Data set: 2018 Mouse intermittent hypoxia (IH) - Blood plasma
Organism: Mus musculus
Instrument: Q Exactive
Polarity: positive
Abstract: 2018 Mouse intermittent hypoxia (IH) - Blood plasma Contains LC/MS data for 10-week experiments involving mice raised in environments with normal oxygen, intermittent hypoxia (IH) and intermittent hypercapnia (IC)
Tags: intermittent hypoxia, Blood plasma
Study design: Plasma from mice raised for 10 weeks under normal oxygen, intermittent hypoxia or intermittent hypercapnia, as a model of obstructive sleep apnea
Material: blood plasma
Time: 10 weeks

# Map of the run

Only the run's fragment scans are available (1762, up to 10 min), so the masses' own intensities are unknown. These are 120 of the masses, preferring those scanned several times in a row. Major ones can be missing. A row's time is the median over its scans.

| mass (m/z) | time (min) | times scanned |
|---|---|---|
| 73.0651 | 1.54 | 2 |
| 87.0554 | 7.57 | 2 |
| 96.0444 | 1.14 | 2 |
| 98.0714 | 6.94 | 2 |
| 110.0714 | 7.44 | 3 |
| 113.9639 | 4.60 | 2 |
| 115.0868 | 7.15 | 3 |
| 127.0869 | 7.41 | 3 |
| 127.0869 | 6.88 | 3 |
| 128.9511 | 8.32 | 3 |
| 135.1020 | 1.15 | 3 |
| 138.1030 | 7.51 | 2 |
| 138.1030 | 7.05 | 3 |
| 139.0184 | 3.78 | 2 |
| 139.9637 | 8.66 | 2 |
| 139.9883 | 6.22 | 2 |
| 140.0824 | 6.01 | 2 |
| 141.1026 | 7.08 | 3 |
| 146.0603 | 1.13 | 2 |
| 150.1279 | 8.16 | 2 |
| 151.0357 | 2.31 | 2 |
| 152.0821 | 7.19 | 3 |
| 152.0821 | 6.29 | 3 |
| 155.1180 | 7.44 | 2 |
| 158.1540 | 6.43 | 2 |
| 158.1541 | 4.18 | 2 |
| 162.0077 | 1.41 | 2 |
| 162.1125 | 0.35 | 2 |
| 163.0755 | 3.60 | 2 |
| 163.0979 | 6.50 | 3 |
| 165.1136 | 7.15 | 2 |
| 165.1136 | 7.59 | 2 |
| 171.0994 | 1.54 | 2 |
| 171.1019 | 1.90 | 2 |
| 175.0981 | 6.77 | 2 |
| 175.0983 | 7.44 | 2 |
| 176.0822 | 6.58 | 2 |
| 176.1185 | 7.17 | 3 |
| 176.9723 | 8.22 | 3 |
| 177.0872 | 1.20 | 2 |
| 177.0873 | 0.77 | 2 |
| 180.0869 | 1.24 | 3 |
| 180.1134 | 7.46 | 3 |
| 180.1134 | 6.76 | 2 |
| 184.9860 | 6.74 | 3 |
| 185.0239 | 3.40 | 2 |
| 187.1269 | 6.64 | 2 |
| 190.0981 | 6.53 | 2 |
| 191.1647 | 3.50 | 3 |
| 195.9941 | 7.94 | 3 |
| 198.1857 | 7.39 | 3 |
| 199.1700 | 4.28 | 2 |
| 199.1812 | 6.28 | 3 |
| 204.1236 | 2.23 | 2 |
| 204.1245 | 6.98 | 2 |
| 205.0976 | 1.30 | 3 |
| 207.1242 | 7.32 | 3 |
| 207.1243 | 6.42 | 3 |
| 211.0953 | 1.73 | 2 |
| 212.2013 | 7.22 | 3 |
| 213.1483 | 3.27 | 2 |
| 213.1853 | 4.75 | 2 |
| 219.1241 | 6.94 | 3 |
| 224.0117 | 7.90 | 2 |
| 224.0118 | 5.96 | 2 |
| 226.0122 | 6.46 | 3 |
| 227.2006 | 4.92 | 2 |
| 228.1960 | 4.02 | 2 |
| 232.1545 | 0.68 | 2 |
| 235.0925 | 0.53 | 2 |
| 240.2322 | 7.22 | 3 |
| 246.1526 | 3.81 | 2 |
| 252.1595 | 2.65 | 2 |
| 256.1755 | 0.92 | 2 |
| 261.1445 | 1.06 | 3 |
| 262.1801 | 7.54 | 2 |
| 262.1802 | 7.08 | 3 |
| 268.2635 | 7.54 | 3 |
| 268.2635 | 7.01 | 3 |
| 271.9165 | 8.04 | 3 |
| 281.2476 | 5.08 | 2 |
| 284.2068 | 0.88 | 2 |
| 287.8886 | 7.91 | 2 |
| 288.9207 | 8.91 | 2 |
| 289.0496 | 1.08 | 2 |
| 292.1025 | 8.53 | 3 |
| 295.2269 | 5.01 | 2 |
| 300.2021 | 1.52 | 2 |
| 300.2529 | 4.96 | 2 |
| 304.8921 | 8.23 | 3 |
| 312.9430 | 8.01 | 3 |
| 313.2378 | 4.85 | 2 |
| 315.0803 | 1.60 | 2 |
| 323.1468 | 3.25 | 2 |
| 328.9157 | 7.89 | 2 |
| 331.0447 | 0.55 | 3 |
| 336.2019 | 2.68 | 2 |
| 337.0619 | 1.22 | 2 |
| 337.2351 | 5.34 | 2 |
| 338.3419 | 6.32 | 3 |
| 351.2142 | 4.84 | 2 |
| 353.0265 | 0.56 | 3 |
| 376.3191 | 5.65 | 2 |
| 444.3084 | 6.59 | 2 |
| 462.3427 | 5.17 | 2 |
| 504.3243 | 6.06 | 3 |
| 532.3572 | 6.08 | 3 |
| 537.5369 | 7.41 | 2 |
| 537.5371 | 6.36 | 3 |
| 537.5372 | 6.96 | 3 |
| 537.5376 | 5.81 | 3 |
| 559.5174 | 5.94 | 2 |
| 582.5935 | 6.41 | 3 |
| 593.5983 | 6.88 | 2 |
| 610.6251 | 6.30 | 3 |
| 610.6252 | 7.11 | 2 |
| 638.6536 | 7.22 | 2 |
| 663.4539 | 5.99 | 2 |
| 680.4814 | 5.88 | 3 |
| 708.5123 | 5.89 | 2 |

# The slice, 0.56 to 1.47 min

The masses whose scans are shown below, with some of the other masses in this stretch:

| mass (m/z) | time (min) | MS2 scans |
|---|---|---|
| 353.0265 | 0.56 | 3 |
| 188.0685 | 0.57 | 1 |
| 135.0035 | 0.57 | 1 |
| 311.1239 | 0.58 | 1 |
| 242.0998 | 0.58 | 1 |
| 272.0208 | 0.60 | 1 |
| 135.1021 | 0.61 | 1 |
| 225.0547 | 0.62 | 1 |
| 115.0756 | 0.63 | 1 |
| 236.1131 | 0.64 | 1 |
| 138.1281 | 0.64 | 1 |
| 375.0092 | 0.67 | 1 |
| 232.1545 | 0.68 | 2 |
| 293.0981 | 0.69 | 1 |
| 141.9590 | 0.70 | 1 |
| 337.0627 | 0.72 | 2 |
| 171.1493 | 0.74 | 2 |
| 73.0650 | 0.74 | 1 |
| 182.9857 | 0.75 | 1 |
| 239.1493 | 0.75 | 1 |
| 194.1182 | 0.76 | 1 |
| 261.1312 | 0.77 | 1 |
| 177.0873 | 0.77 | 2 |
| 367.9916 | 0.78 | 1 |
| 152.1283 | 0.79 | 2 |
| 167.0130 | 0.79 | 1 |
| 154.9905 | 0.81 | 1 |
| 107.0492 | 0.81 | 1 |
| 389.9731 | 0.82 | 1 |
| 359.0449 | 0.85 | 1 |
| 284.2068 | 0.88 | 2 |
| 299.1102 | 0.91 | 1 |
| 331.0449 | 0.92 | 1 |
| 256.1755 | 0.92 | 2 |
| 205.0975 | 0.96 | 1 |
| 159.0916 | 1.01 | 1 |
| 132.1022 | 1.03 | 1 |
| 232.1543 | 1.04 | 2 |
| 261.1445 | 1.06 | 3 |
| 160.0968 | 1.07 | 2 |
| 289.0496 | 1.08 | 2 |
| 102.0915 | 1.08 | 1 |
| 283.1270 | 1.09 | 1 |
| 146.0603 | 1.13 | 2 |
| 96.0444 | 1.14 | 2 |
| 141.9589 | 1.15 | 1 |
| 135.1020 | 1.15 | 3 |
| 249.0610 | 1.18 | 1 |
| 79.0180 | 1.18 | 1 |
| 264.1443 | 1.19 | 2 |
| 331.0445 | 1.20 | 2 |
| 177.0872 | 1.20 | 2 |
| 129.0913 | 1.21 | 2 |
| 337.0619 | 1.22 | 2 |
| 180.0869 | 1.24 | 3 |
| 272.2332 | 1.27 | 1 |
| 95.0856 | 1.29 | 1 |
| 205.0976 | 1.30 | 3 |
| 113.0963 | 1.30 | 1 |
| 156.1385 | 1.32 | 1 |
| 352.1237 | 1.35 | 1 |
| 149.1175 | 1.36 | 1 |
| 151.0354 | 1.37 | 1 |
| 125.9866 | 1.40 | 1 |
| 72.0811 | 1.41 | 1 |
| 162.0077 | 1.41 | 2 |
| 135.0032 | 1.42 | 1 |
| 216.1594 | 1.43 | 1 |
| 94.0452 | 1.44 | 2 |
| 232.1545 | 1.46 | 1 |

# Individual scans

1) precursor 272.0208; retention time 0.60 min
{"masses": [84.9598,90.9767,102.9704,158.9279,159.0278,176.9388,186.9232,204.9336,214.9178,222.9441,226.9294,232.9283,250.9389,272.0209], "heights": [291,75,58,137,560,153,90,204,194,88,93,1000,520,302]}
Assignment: Likely inorganic or metal-containing ion.

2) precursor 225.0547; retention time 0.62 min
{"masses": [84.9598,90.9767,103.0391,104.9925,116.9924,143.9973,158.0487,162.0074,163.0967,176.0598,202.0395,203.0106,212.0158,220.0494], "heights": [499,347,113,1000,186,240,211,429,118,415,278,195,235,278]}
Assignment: Fragments with one fitting formula: 103.0391 C4H7O3+. No confident formula. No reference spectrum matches.

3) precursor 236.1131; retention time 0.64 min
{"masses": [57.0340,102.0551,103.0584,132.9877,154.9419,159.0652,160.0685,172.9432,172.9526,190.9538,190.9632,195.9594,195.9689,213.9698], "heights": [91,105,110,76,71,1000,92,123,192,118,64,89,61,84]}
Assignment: [M+NH4]+ of C9H14O6; best candidate, uncertain: triacetin, CC(=O)OCC(COC(C)=O)OC(C)=O.
Fragment ions:
- 57.0340 = C3H5O+
- 159.0652 = C7H11O4+ (C2H7NO2 lost)
Possible structures for C9H14O6 [M+NH4]+ (probability):
- triacetin, CC(=O)OCC(COC(C)=O)OC(C)=O 0.69
- 1,1-diacetyloxypropan-2-yl acetate, CC(=O)OC(C)C(OC(C)=O)OC(C)=O 0.05
- (5-acetyloxy-1,4-dioxan-2-yl)methyl acetate, CC(=O)OCC1COC(OC(C)=O)CO1 0.03
- 3,3-diacetyloxypropyl acetate, CC(=O)OCCC(OC(C)=O)OC(C)=O 0.03
- something else 0.20

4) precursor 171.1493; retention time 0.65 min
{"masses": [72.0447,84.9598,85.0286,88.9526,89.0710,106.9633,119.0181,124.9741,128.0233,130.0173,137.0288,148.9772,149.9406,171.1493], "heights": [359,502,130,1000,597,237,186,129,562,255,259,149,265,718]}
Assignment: Ion formula probably C9H19N2O+. Some main peaks are unassigned, so the spectrum may be mixed.

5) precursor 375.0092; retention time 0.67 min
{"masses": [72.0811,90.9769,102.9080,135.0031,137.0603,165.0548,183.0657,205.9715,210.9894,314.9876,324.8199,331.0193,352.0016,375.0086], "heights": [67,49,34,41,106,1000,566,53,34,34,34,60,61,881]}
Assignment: Fragments with one fitting formula: 137.0603 C8H9O2+, 72.0811 C4H10N+. No confident formula. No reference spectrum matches.

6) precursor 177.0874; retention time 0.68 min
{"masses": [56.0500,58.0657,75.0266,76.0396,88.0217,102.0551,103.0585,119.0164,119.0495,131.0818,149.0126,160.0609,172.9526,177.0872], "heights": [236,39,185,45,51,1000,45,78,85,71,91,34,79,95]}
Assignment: [M+H]+ of C6H12N2O4; best candidate, uncertain: Ethylenediaminediacetic acid, O=C(O)CNCCNCC(=O)O. Likely class: Carboxylic acids and derivatives. This scan alone may not settle the call.
Fragment ions:
- 56.0500 = C3H6N+
- 76.0396 = C2H6NO2+
- 102.0551 = C4H8NO2+ (C2H5NO2 lost)
- 131.0818 = C5H11N2O2+ (CH2O2 lost)
- 177.0872 = C6H13N2O4+ (precursor)
Possible structures for C6H12N2O4 [M+H]+ (probability):
- Ethylenediaminediacetic acid, O=C(O)CNCCNCC(=O)O 0.55
- 2-[2-aminoethyl(carboxymethyl)amino]acetic acid, NCCN(CC(=O)O)CC(=O)O 0.10
- something else 0.35

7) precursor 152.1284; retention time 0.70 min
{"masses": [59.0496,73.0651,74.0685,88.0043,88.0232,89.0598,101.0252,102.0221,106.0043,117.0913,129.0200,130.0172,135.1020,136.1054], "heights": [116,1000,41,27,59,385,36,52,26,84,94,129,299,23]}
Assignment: [M+NH4]+ of C6H14O3, probably 2-(2-Ethoxyethoxy)ethanol, CCOCCOCCO. Likely class: Organooxygen compounds.
Fragment ions:
- 59.0496 = C3H7O+
- 73.0651 = C4H9O+ (piece *CCOCC)
- 89.0598 = C4H9O2+
- 117.0913 = C6H13O2+ (H2O + NH3 lost)
- 135.1020 = C6H15O3+ (NH3 lost)
Possible structures for C6H14O3 [M+NH4]+ (probability):
- 2-(2-Ethoxyethoxy)ethanol, CCOCCOCCO 0.79
- something else 0.21

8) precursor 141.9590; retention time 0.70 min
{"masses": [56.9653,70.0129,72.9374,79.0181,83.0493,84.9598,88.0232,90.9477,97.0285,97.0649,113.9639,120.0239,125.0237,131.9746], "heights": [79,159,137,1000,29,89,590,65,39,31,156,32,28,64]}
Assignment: Mass differences fit CO to 113.9639. No confident formula. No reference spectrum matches.

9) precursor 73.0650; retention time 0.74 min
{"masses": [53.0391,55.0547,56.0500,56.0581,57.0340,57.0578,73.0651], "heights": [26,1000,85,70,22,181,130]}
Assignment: Composition C4H9O+; not identified further. Likely class: Organooxygen compounds. Possibly formed in the source.
Fragment ions:
- 55.0547 = C4H7+ (H2O lost)
- 73.0651 = C4H9O+ (precursor)

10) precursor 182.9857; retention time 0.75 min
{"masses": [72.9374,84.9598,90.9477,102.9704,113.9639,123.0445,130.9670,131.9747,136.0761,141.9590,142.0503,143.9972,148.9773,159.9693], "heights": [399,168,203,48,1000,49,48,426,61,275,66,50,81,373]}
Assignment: Likely inorganic or metal-containing ion.

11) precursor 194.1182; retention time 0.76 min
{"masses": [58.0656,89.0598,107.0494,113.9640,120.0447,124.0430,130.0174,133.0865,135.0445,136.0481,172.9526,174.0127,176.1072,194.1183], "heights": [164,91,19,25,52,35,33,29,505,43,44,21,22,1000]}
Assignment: Ion formula probably C11H16NO2+.
Fragment ions:
- 58.0656 = C3H8N+
- 120.0447 = C7H6NO+ (C4H10O lost)
- 135.0445 = C8H7O2+ (C3H9N lost)
- 176.1072 = C11H14NO+ (H2O lost)
- 194.1183 = C11H16NO2+ (precursor)
Possible structures for C11H16NO2 [M]+ (probability):
- (3-carboxyphenyl)methyl-trimethylazanium, C[N+](C)(C)Cc1cccc(C(=O)O)c1 0.28
- (4-carboxyphenyl)methyl-trimethylazanium, C[N+](C)(C)Cc1ccc(C(=O)O)cc1 0.05
- something else 0.67

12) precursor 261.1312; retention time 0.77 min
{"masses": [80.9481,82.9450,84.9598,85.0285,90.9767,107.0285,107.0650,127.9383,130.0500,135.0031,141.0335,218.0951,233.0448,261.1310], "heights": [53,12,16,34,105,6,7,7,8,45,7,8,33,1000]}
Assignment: Composition C10H22NaO6+; not identified further. This ion alone may not settle the call.

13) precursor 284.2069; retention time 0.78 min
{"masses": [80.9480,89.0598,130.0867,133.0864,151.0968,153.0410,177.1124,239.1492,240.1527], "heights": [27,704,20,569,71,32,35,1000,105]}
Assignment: [M+NH4]+ of C12H26O6; best candidate, uncertain: 3,6,9,12,15-Pentaoxaheptadecan-1-ol, CCOCCOCCOCCOCCOCCO. Likely class: Organooxygen compounds.
Fragment ions:
- 89.0598 = C4H9O2+
- 133.0864 = C6H13O3+
- 151.0968 = C6H15O4+
- 239.1492 = C10H23O6+ (C2H7N lost)
Possible structures for C12H26O6 [M+NH4]+ (probability):
- 3,6,9,12,15-Pentaoxaheptadecan-1-ol, CCOCCOCCOCCOCCOCCO 0.54
- something else 0.46

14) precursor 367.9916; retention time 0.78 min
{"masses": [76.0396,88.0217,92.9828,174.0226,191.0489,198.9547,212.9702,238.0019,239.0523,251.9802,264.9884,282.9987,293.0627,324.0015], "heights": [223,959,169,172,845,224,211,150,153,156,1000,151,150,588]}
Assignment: Reads as iron adduct ion (FeC9H14NO11+). This scan alone may not settle the call.

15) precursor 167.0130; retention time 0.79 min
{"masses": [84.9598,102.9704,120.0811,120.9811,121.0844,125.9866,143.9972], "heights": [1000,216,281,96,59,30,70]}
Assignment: Reads as calcium adduct ion (CaC5H7N2O2+).

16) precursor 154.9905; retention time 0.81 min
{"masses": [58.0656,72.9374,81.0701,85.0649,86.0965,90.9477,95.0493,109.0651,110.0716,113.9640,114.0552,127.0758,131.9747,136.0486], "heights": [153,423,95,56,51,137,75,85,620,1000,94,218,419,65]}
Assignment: Reads as iron adduct ion (FeC4H7N2O+).

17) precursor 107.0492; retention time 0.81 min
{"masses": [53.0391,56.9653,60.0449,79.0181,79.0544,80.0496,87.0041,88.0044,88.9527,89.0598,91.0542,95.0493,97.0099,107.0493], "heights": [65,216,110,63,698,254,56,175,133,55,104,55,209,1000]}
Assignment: Composition C7H7O+; not identified further.

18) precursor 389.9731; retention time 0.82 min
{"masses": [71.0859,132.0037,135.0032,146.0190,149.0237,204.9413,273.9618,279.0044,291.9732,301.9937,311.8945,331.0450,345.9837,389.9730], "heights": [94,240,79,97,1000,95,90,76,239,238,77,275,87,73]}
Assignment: Fragments with one fitting formula: 71.0859 C5H11+. No confident formula. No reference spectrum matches.

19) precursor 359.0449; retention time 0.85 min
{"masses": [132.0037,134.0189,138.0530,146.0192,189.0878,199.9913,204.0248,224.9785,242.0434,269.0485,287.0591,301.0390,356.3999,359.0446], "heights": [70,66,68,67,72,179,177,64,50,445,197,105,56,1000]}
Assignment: No confident formula. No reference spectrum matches.

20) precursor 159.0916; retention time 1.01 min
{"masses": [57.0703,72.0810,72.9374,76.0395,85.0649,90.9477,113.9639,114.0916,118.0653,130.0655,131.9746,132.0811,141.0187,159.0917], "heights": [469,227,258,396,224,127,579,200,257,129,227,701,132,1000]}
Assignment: Composition C10H11N2+; not identified further.

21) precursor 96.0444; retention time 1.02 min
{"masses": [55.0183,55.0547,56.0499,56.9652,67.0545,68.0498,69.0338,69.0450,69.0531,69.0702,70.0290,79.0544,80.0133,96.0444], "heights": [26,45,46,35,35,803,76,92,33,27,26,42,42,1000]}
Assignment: Ion formula probably C5H6NO+.
Fragment ions:
- 68.0498 = C4H6N+ (CO lost)
- 69.0338 = C4H5O+ (HCN lost)
- 80.0133 = C4H2NO+ (CH4 lost)
- 96.0444 = C5H6NO+ (precursor)

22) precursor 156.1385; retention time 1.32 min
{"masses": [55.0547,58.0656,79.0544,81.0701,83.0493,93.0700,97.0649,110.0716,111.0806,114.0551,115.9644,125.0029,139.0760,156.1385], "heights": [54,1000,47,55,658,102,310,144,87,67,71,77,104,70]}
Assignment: [M+H]+ of C9H17NO; best candidate, uncertain: Triacetonamine, CC1(C)CC(=O)CC(C)(C)N1.
Fragment ions:
- 55.0547 = C4H7+
- 58.0656 = C3H8N+ (C6H10O lost)
- 79.0544 = C6H7+
- 81.0701 = C6H9+ (C3H9NO lost)
- 83.0493 = C5H7O+ (C4H11N lost)
- 93.0700 = C7H9+
- 97.0649 = C6H9O+ (C3H9N lost)
- 111.0806 = C7H11O+ (C2H7N lost)
- 156.1385 = C9H18NO+ (precursor)
Possible structures for C9H17NO [M+H]+ (probability):
- Triacetonamine, CC1(C)CC(=O)CC(C)(C)N1 0.65
- 6-amino-2-methyloct-2-en-4-one, CCC(N)CC(=O)C=C(C)C 0.03
- something else 0.32

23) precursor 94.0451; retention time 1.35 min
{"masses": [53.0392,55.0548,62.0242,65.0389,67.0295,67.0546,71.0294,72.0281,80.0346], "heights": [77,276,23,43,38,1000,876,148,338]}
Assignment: No confident formula. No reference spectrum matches.

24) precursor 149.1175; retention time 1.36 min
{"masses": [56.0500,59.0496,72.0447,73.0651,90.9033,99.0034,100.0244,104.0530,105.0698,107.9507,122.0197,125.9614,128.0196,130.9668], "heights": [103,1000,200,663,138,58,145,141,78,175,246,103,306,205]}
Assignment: Ion C7H17O3+, likely [M+H]+ of C7H16O3; structure open.

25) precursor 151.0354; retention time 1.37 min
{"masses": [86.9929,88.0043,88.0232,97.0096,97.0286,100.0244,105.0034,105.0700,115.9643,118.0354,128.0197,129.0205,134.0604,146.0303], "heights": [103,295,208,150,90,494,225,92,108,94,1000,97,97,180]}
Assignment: Reads as magnesium adduct ion (MgC5H7N2O2+).

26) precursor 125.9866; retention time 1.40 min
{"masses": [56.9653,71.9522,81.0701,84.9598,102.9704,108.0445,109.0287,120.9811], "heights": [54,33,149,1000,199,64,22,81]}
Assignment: Reads as calcium adduct ion (CaC3H4NO2+).

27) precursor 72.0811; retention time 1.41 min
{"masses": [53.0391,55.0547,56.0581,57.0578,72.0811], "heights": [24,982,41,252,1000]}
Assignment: Ion formula probably C4H10N+.
Fragment ions:
- 55.0547 = C4H7+ (NH3 lost)
- 72.0811 = C4H10N+ (precursor)

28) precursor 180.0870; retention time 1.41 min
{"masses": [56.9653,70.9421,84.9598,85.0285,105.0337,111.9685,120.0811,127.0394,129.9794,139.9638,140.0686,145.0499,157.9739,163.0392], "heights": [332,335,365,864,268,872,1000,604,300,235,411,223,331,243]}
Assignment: Composition C6H14NO5+; not identified further. Some main peaks are unassigned, so the spectrum may be mixed.

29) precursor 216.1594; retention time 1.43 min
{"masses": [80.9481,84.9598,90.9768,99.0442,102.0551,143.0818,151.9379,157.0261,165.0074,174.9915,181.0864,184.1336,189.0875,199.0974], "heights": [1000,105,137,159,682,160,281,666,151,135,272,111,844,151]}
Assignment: Ion formula probably C11H22NO3+. This scan alone may not settle the call. Some main peaks are unassigned, so the spectrum may be mixed.

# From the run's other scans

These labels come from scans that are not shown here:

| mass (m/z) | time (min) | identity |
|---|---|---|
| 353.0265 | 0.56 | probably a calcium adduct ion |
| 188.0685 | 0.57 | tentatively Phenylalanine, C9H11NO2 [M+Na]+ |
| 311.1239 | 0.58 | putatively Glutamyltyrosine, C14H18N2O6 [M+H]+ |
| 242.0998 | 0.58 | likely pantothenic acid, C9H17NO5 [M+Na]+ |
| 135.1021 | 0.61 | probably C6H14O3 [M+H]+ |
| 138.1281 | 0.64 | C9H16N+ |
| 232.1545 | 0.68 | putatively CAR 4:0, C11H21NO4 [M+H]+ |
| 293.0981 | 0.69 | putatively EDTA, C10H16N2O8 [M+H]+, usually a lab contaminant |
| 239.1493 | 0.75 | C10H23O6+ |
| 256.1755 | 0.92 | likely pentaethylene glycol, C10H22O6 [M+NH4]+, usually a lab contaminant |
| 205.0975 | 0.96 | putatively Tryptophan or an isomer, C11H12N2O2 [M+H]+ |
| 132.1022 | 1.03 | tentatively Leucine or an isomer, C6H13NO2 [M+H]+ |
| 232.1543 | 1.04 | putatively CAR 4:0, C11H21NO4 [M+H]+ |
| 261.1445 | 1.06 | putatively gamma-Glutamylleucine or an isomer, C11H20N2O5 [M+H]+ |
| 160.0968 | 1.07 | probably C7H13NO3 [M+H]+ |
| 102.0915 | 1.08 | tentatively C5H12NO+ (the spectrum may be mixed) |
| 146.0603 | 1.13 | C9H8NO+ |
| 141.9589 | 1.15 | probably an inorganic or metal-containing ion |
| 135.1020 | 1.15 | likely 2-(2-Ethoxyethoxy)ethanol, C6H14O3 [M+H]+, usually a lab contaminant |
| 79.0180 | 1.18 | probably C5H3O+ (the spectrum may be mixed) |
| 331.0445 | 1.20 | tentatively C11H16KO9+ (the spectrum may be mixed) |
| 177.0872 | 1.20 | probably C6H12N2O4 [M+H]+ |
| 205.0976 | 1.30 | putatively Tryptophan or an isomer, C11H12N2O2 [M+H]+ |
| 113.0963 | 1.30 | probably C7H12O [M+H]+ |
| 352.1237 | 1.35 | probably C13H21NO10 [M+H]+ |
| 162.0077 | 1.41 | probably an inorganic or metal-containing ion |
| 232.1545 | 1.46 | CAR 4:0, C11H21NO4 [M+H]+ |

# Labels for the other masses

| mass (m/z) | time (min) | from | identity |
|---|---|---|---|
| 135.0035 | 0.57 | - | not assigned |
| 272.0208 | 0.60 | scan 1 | probably an inorganic or metal-containing ion |
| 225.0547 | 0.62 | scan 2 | not assigned |
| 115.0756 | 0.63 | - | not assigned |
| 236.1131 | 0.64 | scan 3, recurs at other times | tentatively triacetin, C9H14O6 [M+NH4]+ (perhaps background, or a peak's tail) |
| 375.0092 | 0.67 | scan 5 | not assigned |
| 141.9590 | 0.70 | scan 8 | not assigned |
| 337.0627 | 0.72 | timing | probably [M+2Na-H]+ of the molecule that gives 293.0981 (putatively EDTA), usually a lab contaminant |
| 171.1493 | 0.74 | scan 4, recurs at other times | tentatively C9H19N2O+ (the spectrum may be mixed) (perhaps background, or a peak's tail) |
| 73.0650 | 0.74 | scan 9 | C4H9O+ |
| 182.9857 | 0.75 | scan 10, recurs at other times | probably an inorganic or metal-containing ion (perhaps background, or a peak's tail) |
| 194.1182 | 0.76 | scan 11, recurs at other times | tentatively C11H16NO2+ (perhaps background, or a peak's tail) |
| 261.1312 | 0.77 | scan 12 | probably C10H22NaO6+ |
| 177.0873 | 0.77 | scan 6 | tentatively Ethylenediaminediacetic acid, C6H12N2O4 [M+H]+ |
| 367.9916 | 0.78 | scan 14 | probably an iron adduct ion |
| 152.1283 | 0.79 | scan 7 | likely 2-(2-Ethoxyethoxy)ethanol, C6H14O3 [M+NH4]+, usually a lab contaminant |
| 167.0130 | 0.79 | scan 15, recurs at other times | probably a calcium adduct ion (perhaps background, or a peak's tail) |
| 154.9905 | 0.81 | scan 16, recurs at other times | probably an iron adduct ion (perhaps background, or a peak's tail) |
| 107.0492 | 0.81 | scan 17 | probably C7H7O+ |
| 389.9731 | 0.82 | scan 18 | not assigned |
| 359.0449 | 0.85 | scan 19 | not assigned |
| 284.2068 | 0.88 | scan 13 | tentatively 3,6,9,12,15-Pentaoxaheptadecan-1-ol, C12H26O6 [M+NH4]+, usually a lab contaminant |
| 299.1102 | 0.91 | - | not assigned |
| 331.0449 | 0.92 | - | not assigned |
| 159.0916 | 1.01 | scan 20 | probably C10H11N2+ |
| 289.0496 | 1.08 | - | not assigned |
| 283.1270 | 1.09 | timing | probably [M+Na]+ of the molecule that gives 261.1445 (putatively gamma-Glutamylleucine or an isomer) |
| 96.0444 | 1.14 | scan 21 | tentatively C5H6NO+ |
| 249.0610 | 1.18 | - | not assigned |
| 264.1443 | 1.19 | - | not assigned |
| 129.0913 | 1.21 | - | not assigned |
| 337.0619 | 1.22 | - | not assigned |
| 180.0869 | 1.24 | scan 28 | probably C6H14NO5+ (the spectrum may be mixed) |
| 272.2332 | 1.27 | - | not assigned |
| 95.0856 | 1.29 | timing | probably [M+H-H2O]+ of the molecule that gives 113.0963 (C7H12O) |
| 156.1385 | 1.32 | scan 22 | tentatively Triacetonamine, C9H17NO [M+H]+, usually a lab contaminant |
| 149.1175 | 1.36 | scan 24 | probably C7H16O3 [M+H]+ |
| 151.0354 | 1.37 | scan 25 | probably a magnesium adduct ion |
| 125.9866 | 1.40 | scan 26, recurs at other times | probably a calcium adduct ion (perhaps background, or a peak's tail) |
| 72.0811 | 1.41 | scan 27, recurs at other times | tentatively C4H10N+ (perhaps background, or a peak's tail) |
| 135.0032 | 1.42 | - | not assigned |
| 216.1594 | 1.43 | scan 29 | tentatively C11H22NO3+ (the spectrum may be mixed) |
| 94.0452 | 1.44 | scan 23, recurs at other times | not assigned (perhaps background, or a peak's tail) |

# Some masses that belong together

- At 0.69 min, 2 masses probably come from one molecule, putatively EDTA (C10H16N2O8), usually a lab contaminant: 293.0981 [M+H]+ and 337.0627 [M+2Na-H]+.
- At 1.06 min, 2 masses probably come from one molecule, putatively gamma-Glutamylleucine or an isomer (C11H20N2O5): 261.1445 [M+H]+ and 283.1270 [M+Na]+.
- At 1.30 min, 2 masses probably come from one molecule, C7H12O: 113.0963 [M+H]+ and 95.0856 [M+H-H2O]+.